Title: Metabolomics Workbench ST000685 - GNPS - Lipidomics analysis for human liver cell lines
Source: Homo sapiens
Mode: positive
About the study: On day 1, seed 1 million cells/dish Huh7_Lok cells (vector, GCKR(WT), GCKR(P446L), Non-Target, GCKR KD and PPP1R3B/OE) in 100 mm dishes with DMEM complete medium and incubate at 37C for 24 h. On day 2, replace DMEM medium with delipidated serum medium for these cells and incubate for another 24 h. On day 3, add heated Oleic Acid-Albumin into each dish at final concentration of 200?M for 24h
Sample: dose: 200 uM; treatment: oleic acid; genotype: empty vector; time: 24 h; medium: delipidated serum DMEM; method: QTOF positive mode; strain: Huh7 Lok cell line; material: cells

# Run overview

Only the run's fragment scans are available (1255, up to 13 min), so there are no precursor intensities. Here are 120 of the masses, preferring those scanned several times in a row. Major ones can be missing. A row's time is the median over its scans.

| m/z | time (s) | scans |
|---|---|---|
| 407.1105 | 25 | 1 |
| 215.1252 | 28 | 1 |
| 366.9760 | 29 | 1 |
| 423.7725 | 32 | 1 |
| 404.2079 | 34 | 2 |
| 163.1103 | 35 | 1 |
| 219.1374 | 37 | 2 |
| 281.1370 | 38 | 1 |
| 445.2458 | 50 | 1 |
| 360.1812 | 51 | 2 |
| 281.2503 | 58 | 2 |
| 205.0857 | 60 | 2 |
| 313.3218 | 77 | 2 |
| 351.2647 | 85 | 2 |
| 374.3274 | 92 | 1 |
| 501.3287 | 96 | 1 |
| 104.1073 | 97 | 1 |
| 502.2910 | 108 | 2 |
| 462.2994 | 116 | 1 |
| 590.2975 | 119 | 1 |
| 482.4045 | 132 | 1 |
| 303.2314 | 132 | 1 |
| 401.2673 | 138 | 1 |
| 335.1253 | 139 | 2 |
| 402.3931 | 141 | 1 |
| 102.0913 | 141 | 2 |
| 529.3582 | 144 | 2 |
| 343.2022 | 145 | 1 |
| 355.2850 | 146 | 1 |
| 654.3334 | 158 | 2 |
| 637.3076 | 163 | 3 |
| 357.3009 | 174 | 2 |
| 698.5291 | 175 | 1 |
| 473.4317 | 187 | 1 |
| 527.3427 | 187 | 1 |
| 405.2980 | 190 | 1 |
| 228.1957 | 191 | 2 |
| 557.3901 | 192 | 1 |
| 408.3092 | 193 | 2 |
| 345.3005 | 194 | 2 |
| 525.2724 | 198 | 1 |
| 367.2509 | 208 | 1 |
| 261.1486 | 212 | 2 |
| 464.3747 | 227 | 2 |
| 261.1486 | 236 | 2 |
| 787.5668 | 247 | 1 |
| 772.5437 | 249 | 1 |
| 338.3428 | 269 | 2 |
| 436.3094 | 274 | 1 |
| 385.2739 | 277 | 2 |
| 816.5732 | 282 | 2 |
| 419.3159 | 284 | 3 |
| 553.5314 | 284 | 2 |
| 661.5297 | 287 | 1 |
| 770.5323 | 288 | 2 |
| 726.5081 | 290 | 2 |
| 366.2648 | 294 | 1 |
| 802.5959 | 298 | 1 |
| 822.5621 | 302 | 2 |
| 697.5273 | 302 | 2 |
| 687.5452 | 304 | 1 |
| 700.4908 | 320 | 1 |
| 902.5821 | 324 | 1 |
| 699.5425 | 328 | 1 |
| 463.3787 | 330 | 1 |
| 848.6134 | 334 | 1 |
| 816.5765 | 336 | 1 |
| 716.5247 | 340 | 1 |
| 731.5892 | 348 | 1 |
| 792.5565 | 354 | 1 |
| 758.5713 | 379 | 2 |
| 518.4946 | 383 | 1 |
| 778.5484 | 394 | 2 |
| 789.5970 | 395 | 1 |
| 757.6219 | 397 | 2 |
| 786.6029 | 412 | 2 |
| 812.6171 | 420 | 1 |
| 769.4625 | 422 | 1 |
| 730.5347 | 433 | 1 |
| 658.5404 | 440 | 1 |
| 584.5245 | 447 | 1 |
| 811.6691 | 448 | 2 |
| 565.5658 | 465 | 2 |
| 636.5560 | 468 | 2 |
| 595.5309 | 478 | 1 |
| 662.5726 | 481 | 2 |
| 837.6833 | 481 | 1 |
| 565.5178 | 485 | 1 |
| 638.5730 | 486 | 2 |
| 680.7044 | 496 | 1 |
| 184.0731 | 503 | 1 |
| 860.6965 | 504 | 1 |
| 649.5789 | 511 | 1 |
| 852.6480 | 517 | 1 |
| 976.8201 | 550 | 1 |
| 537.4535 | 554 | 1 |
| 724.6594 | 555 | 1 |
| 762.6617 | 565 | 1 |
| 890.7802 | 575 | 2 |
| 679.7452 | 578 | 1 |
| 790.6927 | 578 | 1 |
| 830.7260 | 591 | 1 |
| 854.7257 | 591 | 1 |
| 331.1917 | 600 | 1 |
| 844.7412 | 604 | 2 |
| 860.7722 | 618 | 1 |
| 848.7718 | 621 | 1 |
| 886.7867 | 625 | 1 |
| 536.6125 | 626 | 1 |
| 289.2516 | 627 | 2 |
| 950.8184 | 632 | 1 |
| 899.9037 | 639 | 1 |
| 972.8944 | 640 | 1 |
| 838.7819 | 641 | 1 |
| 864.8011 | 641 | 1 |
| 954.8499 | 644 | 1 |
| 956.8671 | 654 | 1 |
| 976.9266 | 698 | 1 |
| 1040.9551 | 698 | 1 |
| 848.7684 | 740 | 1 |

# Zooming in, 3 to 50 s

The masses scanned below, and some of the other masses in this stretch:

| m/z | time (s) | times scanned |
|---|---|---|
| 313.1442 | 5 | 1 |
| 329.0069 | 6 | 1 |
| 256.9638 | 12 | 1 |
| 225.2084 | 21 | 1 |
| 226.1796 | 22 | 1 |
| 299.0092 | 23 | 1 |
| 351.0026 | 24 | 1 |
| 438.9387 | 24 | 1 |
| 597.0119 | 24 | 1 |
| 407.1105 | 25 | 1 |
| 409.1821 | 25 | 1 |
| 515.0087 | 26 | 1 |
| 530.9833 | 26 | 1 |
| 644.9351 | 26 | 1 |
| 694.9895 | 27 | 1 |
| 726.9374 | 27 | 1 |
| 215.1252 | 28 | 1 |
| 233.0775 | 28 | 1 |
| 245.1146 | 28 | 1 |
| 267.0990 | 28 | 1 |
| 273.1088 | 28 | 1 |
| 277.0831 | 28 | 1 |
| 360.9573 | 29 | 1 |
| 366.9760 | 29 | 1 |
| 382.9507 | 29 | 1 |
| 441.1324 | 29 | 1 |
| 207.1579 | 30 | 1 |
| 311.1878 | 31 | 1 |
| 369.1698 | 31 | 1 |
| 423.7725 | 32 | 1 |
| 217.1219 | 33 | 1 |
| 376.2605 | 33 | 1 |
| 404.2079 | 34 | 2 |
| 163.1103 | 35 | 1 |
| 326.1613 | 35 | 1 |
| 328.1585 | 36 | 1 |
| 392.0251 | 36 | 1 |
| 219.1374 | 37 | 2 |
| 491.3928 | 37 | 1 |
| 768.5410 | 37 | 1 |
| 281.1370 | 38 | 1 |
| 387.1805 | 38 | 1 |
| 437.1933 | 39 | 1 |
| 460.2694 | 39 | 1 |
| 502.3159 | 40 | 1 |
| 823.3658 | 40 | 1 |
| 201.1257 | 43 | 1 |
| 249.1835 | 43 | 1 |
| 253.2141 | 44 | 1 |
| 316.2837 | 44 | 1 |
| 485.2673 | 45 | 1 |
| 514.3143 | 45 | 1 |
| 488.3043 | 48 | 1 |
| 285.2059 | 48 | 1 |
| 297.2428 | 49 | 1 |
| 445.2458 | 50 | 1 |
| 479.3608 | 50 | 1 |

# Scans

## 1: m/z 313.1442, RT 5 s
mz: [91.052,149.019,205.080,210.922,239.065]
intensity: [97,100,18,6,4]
Ion formula probably C19H21O4+. Much of the strong signal is not assigned to this ion.

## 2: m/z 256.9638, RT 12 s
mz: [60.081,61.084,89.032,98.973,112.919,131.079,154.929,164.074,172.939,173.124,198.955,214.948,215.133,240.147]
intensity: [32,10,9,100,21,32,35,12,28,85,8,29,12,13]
Reads as inorganic or metal-containing ion. This scan alone may not settle the call.

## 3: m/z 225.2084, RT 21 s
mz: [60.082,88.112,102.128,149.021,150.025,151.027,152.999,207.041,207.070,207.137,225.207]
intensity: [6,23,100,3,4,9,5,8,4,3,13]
By mass alone: 102.128 C6H16N+, 88.112 C5H14N+. Formula candidates: C12H25N4+, score 0.28.

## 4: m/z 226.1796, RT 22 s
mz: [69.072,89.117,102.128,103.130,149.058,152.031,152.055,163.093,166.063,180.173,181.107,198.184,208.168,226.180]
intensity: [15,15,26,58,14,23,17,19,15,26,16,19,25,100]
Ion formula probably C13H24NO2+.

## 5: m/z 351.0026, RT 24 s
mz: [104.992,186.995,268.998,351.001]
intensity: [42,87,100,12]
Reads as salt cluster ion (C8H12O8Na5+).

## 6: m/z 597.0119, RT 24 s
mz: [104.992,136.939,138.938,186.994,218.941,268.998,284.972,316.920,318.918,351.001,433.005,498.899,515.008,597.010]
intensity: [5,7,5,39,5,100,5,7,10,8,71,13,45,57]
Reads as salt cluster ion (C14H21O14Na8+).

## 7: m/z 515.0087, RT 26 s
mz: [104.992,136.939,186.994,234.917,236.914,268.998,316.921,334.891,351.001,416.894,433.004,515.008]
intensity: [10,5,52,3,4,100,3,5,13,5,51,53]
Reads as salt cluster ion (C12H18O12Na7+).

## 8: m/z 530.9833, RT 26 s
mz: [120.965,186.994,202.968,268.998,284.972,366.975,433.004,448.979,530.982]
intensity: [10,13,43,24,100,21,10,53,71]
Reads as inorganic or metal-containing ion.

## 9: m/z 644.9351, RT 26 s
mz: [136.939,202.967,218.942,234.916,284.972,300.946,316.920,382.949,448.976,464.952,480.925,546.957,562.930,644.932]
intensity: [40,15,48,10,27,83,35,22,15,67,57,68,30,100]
Reads as inorganic or metal-containing ion.

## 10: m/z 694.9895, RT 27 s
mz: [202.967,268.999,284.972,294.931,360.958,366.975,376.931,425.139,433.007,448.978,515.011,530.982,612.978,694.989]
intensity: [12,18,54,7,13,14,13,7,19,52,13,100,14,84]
Reads as salt cluster ion (C14H24O18PNa8+).

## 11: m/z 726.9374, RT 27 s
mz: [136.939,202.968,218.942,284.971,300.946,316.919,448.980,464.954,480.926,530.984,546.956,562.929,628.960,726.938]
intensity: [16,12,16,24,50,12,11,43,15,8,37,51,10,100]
Reads as salt cluster ion (C14H24O18PNa6K2+).

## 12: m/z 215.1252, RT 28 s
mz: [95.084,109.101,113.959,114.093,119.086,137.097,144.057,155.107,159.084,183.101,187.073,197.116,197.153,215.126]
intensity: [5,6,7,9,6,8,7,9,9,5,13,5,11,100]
By mass alone: 109.101 C8H13+.

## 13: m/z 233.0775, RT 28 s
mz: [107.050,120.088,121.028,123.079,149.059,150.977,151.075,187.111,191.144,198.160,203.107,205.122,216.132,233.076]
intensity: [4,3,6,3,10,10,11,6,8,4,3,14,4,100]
Ion formula probably C11H14NaO4+. The call may need more than this one scan.

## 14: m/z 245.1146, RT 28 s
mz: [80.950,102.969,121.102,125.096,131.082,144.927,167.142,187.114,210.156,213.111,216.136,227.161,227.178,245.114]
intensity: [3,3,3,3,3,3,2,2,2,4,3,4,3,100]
By mass alone: 121.102 C9H13+.

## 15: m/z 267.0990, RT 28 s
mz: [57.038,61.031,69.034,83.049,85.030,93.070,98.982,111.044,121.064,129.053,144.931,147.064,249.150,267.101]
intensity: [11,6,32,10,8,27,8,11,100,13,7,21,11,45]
By mass alone: 93.070 C7H9+, 69.034 C4H5O+. Formula candidates: C10H20O6P+, score 0.44; C12H15N2O5+, score 0.14.

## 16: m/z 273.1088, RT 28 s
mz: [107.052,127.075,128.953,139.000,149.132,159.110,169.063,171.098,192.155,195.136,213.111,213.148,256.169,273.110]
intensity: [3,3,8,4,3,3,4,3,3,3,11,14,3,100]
Ion formula probably C14H18NaO4+. Another ion of the same compound would help confirm this.

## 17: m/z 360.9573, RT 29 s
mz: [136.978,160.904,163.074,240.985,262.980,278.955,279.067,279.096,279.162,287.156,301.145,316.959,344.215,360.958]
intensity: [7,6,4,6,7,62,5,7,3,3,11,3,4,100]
Reads as inorganic or metal-containing ion.

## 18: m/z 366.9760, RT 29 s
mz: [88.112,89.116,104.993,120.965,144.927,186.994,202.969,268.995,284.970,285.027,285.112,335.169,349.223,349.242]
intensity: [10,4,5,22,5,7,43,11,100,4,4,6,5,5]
Reads as inorganic or metal-containing ion.

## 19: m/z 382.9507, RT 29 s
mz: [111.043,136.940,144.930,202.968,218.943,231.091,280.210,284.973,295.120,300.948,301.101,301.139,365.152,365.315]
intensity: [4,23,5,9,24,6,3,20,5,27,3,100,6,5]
Reads as inorganic or metal-containing ion.

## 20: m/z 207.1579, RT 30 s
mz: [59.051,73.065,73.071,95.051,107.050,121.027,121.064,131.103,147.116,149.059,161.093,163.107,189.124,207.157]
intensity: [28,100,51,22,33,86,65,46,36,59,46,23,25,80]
Ion formula probably C10H23O4+. The call may need more than this one scan. Much of the strong signal is not assigned to this ion.

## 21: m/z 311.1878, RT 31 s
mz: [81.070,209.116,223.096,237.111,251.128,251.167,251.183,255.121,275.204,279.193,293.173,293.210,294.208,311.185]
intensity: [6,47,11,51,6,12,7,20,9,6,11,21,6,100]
Ion formula probably C17H27O5+. This scan alone may not settle the call.
Assigned peaks:
81.070 = C6H9+
209.116 = C12H17O3+
223.096 = C12H15O4+ (C5H12O lost)
237.111 = C13H17O4+ (C4H10O lost)
251.128 = C14H19O4+ (C3H8O lost)
255.121 = C13H19O5+ (C4H8 lost)
293.173 = C17H25O4+ (H2O lost)
311.185 = C17H27O5+ precursor

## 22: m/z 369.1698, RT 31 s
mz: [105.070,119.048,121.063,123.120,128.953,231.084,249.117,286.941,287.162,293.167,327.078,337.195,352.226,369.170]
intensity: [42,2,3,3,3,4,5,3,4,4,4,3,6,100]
Ion formula probably C22H25O5+.
Ranked candidates for C22H24O5 [M+H]+:
Cc1ccc(COC2COC3C(OC(=O)c4ccc(C)cc4)COC23)cc1 (0.20)
CCC1OC2c3cccc(C(=O)O)c3COC2C1OCc1ccccc1C (0.05)
CCOC(=O)C(=Cc1cccc(OCc2cccc(C)c2)c1)C(=O)OCC (0.03)
something else (0.72)
Assigned peaks:
105.070 = C8H9+
119.048 = C8H7O+
287.162 = C18H23O3+ (C4H2O2 lost)
369.170 = C22H25O5+ precursor

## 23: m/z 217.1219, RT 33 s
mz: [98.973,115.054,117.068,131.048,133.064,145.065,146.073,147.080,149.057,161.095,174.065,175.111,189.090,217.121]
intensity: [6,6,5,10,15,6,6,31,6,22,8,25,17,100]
Composition C14H17O2+; not identified further. This scan alone may not settle the call.
Assigned peaks:
115.054 = C9H7+
133.064 = C9H9O+ (C5H8O lost)
145.065 = C10H9O+ (C4H8O lost)
146.073 = C10H10O+•
147.080 = C10H11O+ (C4H6O lost)
175.111 = C12H15O+ (C2H2O lost)
189.090 = C12H13O2+ (C2H4 lost)
217.121 = C14H17O2+ precursor

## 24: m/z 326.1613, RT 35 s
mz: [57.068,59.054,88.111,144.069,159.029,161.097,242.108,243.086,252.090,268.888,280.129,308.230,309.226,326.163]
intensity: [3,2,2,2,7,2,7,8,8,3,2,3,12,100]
Ion formula probably C17H20N5O2+. This scan alone may not settle the call.

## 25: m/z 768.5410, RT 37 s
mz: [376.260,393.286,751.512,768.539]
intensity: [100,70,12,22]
Tentatively CC(C)(C)C(=O)Nc1cc(NC(=O)C(C)(C)C)cc(NC(=O)C(C)(C)C)c1 (C21H33N3O3, [2M+NH4]+). Likely class: Benzene and substituted derivatives. Another ion of the same compound would help confirm this.
Assigned peaks:
376.260 = C21H34N3O3+
393.286 = C21H37N4O3+
751.512 = C42H67N6O6+ (NH3 lost)
768.539 = C42H70N7O6+ precursor

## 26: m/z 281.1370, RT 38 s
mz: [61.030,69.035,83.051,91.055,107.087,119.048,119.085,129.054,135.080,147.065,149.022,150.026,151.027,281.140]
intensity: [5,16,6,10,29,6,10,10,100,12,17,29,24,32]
Likely formula C15H20O5 ([M+H]+, ion C15H21O5+).
Assigned peaks:
91.055 = C7H7+
119.085 = C9H11+
129.054 = C6H9O3+
135.080 = C9H11O+
147.065 = C6H11O4+
149.022 = C8H5O3+
281.140 = C15H21O5+ precursor

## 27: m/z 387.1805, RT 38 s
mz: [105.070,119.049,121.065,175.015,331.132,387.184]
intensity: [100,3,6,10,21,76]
By mass alone: 105.070 C8H9+.

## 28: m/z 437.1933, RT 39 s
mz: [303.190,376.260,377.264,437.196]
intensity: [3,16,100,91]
Ion formula probably C24H30NaO6+. Much of the strong signal is not assigned to this ion.

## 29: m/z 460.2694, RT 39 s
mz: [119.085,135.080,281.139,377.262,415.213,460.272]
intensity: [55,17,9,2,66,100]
Ion formula probably C26H38NO6+.
Assigned peaks:
119.085 = C9H11+
135.080 = C9H11O+
281.139 = C15H21O5+
415.213 = C24H31O6+ (C2H7N lost)
460.272 = C26H38NO6+ precursor

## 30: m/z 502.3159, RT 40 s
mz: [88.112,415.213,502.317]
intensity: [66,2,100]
By mass alone: 88.112 C5H14N+. Formula candidates: C29H44NO6+, score 0.45.

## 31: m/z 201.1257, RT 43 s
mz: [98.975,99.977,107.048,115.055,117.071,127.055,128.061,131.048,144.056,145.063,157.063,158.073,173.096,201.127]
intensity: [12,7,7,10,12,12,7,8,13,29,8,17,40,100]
Likely formula C14H16O ([M+H]+, ion C14H17O+).
Assigned peaks:
107.048 = C7H7O+ (C7H10 lost)
115.055 = C9H7+ (C5H10O lost)
127.055 = C10H7+ (C4H10O lost)
131.048 = C9H7O+ (C5H10 lost)
144.056 = C10H8O+•
145.063 = C10H9O+ (C4H8 lost)
157.063 = C11H9O+ (C3H8 lost)
158.073 = C11H10O+•
173.096 = C12H13O+ (C2H4 lost)
201.127 = C14H17O+ precursor

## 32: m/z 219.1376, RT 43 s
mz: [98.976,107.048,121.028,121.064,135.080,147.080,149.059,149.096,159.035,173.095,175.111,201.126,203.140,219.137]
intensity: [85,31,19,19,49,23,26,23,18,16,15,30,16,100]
Likely formula C14H18O2 ([M+H]+, ion C14H19O2+).
Assigned peaks:
107.048 = C7H7O+
121.028 = C7H5O2+ (C7H14 lost)
121.064 = C8H9O+ (C6H10O lost)
135.080 = C9H11O+ (C5H8O lost)
147.080 = C10H11O+ (C4H8O lost)
149.059 = C9H9O2+ (C5H10 lost)
149.096 = C10H13O+ (C4H6O lost)
173.095 = C12H13O+ (C2H6O lost)
175.111 = C12H15O+ (C2H4O lost)
201.126 = C14H17O+ (H2O lost)
219.137 = C14H19O2+ precursor

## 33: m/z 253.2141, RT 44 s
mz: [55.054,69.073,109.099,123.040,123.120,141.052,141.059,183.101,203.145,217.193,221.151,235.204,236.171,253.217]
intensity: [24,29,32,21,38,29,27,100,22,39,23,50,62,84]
Neutral losses: H2O to 235.204, 2 H2O to 217.193. By mass alone: 55.054 C4H7+.

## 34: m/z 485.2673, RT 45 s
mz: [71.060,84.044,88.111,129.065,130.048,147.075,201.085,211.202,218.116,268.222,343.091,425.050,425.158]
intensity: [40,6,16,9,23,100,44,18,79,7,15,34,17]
By mass alone: 129.065 C5H9N2O2+, 88.111 C5H14N+, 84.044 C4H6NO+, 71.060 C3H7N2+.

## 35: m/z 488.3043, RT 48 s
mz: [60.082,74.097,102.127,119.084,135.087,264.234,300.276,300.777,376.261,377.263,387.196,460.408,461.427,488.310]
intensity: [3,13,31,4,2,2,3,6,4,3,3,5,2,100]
By mass alone: 102.127 C6H16N+, 74.097 C4H12N+, 60.082 C3H10N+.

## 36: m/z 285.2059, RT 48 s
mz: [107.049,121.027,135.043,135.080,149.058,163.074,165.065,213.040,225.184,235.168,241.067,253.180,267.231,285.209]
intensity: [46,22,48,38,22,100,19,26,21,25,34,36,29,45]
Ion formula probably C16H29O4+.

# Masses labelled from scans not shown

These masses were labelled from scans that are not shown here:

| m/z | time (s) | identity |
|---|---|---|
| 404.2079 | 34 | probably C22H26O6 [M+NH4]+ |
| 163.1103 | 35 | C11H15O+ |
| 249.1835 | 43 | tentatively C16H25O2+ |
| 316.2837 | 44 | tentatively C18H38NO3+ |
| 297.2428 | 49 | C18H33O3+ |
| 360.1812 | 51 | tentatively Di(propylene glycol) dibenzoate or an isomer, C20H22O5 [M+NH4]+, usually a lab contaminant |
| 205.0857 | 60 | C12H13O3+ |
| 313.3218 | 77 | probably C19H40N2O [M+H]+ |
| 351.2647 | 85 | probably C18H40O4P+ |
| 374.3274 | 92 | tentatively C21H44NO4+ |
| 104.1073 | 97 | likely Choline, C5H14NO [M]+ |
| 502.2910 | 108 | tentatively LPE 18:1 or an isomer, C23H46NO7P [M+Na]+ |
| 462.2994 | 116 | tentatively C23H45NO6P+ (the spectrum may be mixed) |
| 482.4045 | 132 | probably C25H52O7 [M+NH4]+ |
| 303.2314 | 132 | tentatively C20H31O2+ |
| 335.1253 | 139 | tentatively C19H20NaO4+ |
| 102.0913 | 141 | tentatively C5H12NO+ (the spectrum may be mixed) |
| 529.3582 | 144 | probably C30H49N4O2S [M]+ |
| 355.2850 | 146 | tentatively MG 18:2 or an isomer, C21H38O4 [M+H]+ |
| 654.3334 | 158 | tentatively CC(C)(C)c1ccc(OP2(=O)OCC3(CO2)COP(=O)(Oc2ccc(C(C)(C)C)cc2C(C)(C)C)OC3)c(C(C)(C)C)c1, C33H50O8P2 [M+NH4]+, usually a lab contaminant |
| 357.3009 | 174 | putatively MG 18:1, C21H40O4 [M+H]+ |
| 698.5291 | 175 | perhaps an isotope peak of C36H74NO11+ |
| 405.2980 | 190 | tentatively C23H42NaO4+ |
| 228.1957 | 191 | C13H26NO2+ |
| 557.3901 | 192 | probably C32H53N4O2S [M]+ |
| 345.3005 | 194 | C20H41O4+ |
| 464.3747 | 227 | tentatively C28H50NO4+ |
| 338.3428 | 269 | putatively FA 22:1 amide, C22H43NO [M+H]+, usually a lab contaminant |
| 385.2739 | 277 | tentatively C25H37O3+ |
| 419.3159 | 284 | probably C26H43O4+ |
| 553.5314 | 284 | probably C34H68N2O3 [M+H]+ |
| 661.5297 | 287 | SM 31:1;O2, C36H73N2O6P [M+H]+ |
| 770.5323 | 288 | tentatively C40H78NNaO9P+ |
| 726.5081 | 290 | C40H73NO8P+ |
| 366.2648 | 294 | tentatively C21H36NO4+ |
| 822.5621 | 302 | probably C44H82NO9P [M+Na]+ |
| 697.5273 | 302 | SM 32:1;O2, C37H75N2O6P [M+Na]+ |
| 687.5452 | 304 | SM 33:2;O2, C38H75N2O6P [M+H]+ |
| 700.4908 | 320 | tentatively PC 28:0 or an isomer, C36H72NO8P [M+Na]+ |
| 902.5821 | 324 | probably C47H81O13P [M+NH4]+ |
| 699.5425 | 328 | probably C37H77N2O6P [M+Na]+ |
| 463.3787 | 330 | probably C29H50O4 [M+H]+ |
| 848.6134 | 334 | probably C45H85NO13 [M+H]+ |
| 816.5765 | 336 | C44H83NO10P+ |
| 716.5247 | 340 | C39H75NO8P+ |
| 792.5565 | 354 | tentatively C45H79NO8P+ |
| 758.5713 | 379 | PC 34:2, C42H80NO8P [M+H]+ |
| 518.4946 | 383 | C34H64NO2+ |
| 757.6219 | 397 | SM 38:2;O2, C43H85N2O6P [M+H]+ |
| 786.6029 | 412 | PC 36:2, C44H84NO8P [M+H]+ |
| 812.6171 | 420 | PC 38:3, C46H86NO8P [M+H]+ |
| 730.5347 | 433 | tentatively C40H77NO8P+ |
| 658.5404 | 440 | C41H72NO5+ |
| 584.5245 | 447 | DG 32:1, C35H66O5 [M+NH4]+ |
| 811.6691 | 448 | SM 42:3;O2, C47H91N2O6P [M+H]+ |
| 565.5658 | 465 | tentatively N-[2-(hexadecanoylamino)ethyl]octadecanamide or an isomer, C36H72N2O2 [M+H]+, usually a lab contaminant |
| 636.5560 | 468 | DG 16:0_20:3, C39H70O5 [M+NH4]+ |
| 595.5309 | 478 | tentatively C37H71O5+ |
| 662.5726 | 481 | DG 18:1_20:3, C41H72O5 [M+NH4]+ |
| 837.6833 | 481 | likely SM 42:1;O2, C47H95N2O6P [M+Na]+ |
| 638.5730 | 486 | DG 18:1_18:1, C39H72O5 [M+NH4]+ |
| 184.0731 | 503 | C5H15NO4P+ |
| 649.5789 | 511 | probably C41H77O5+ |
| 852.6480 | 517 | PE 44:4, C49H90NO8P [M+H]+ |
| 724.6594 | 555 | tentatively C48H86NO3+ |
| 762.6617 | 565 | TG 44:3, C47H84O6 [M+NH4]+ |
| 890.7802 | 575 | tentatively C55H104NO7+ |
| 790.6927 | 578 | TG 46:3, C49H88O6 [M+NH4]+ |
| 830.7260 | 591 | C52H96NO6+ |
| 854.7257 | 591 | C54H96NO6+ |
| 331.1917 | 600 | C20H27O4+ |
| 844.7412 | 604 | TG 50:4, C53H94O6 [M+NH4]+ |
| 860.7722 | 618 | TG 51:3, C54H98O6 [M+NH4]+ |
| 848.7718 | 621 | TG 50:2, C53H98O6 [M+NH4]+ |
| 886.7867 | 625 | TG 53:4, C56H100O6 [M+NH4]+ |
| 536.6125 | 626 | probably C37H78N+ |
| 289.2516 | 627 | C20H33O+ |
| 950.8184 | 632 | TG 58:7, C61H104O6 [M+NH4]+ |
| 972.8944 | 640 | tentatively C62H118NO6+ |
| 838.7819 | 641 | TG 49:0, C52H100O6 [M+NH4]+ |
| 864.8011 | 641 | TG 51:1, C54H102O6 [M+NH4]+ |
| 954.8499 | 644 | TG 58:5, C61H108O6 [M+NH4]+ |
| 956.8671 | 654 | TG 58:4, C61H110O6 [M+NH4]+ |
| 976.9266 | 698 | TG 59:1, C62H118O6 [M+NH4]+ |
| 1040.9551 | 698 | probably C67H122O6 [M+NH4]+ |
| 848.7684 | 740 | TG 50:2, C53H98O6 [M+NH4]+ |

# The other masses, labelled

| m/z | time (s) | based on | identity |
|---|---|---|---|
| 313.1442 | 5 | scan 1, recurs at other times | tentatively C19H21O4+ (the spectrum may be mixed) (perhaps background, or a peak's tail) |
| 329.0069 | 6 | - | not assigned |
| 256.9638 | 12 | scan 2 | probably an inorganic or metal-containing ion |
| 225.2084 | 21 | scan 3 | not assigned |
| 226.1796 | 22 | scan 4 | tentatively C13H24NO2+ |
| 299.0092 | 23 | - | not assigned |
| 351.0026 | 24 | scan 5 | probably a salt cluster ion |
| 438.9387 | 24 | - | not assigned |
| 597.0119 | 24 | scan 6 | probably a salt cluster ion |
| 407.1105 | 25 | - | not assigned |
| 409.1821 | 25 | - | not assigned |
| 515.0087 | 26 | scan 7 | probably a salt cluster ion |
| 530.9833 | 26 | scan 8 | probably an inorganic or metal-containing ion |
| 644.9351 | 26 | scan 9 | probably an inorganic or metal-containing ion |
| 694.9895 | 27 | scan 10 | probably a salt cluster ion |
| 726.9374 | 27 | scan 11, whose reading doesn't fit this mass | not assigned |
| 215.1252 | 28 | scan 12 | not assigned |
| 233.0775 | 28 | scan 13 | tentatively C11H14NaO4+ |
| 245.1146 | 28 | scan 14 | not assigned |
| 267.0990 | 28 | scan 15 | not assigned |
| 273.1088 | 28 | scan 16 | tentatively C14H18NaO4+ |
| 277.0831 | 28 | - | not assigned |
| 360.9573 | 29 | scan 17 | probably an inorganic or metal-containing ion |
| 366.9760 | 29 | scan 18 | probably an inorganic or metal-containing ion |
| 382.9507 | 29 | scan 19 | probably an inorganic or metal-containing ion |
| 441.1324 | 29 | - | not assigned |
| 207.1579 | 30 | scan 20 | tentatively C10H23O4+ (the spectrum may be mixed) |
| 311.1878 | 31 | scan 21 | tentatively C17H27O5+ |
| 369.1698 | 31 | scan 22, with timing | probably [M+H-H2O]+ of the molecule that gives 404.2079 (C22H26O6) |
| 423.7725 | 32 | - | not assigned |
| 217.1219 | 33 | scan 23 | probably C14H17O2+ |
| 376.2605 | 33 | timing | probably [M+H]+ of the molecule that gives 768.5410 (C21H33N3O3), usually a lab contaminant |
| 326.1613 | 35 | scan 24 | tentatively C17H20N5O2+ |
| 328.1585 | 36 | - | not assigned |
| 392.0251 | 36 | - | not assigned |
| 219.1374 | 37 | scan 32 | probably C14H18O2 [M+H]+ |
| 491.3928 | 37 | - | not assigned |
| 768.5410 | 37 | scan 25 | tentatively CC(C)(C)C(=O)Nc1cc(NC(=O)C(C)(C)C)cc(NC(=O)C(C)(C)C)c1, C21H33N3O3 [2M+NH4]+, usually a lab contaminant |
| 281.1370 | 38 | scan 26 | probably C15H20O5 [M+H]+ |
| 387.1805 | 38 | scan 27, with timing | probably [M+H]+ of the molecule that gives 404.2079 (C22H26O6) |
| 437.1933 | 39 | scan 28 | tentatively C24H30NaO6+ (the spectrum may be mixed) |
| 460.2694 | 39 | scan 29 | tentatively C26H38NO6+ |
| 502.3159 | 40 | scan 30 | not assigned |
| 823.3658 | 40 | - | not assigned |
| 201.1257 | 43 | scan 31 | probably C14H16O [M+H]+ |
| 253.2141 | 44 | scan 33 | not assigned |
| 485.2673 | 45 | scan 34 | not assigned |
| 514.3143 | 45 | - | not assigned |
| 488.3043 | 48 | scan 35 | not assigned |
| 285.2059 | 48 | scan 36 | tentatively C16H29O4+ |
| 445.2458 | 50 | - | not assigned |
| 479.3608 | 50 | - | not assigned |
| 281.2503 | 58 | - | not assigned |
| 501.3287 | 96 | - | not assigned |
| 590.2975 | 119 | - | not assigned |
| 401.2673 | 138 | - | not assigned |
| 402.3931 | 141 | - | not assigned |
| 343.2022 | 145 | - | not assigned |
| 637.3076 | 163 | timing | probably [M+H]+ of the molecule that gives 654.3334 (C33H50O8P2), usually a lab contaminant |
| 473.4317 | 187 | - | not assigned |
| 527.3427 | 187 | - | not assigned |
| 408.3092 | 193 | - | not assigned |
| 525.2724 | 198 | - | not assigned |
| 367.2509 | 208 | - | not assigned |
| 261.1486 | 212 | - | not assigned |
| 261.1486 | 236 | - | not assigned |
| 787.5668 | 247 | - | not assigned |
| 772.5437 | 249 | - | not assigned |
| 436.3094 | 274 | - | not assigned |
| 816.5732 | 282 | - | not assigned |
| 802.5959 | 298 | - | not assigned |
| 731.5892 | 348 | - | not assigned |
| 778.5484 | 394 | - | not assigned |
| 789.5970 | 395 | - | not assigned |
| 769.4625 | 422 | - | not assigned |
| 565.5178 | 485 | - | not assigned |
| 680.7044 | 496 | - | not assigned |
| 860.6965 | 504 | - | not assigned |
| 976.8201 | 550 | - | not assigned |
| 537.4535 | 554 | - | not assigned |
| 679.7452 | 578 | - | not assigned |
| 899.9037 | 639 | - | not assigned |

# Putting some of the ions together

- At 34 s, 3 masses probably come from one molecule, C22H26O6: 404.2079 [M+NH4]+, 387.1805 [M+H]+ and 369.1698 [M+H-H2O]+.
- At 37 s, 2 masses probably come from one molecule, tentatively CC(C)(C)C(=O)Nc1cc(NC(=O)C(C)(C)C)cc(NC(=O)C(C)(C)C)c1 (C21H33N3O3), usually a lab contaminant: 768.5410 [2M+NH4]+ and 376.2605 [M+H]+.
- At 158 s, 2 masses probably come from one molecule, tentatively CC(C)(C)c1ccc(OP2(=O)OCC3(CO2)COP(=O)(Oc2ccc(C(C)(C)C)cc2C(C)(C)C)OC3)c(C(C)(C)C)c1 (C33H50O8P2), usually a lab contaminant: 654.3334 [M+NH4]+ and 637.3076 [M+H]+.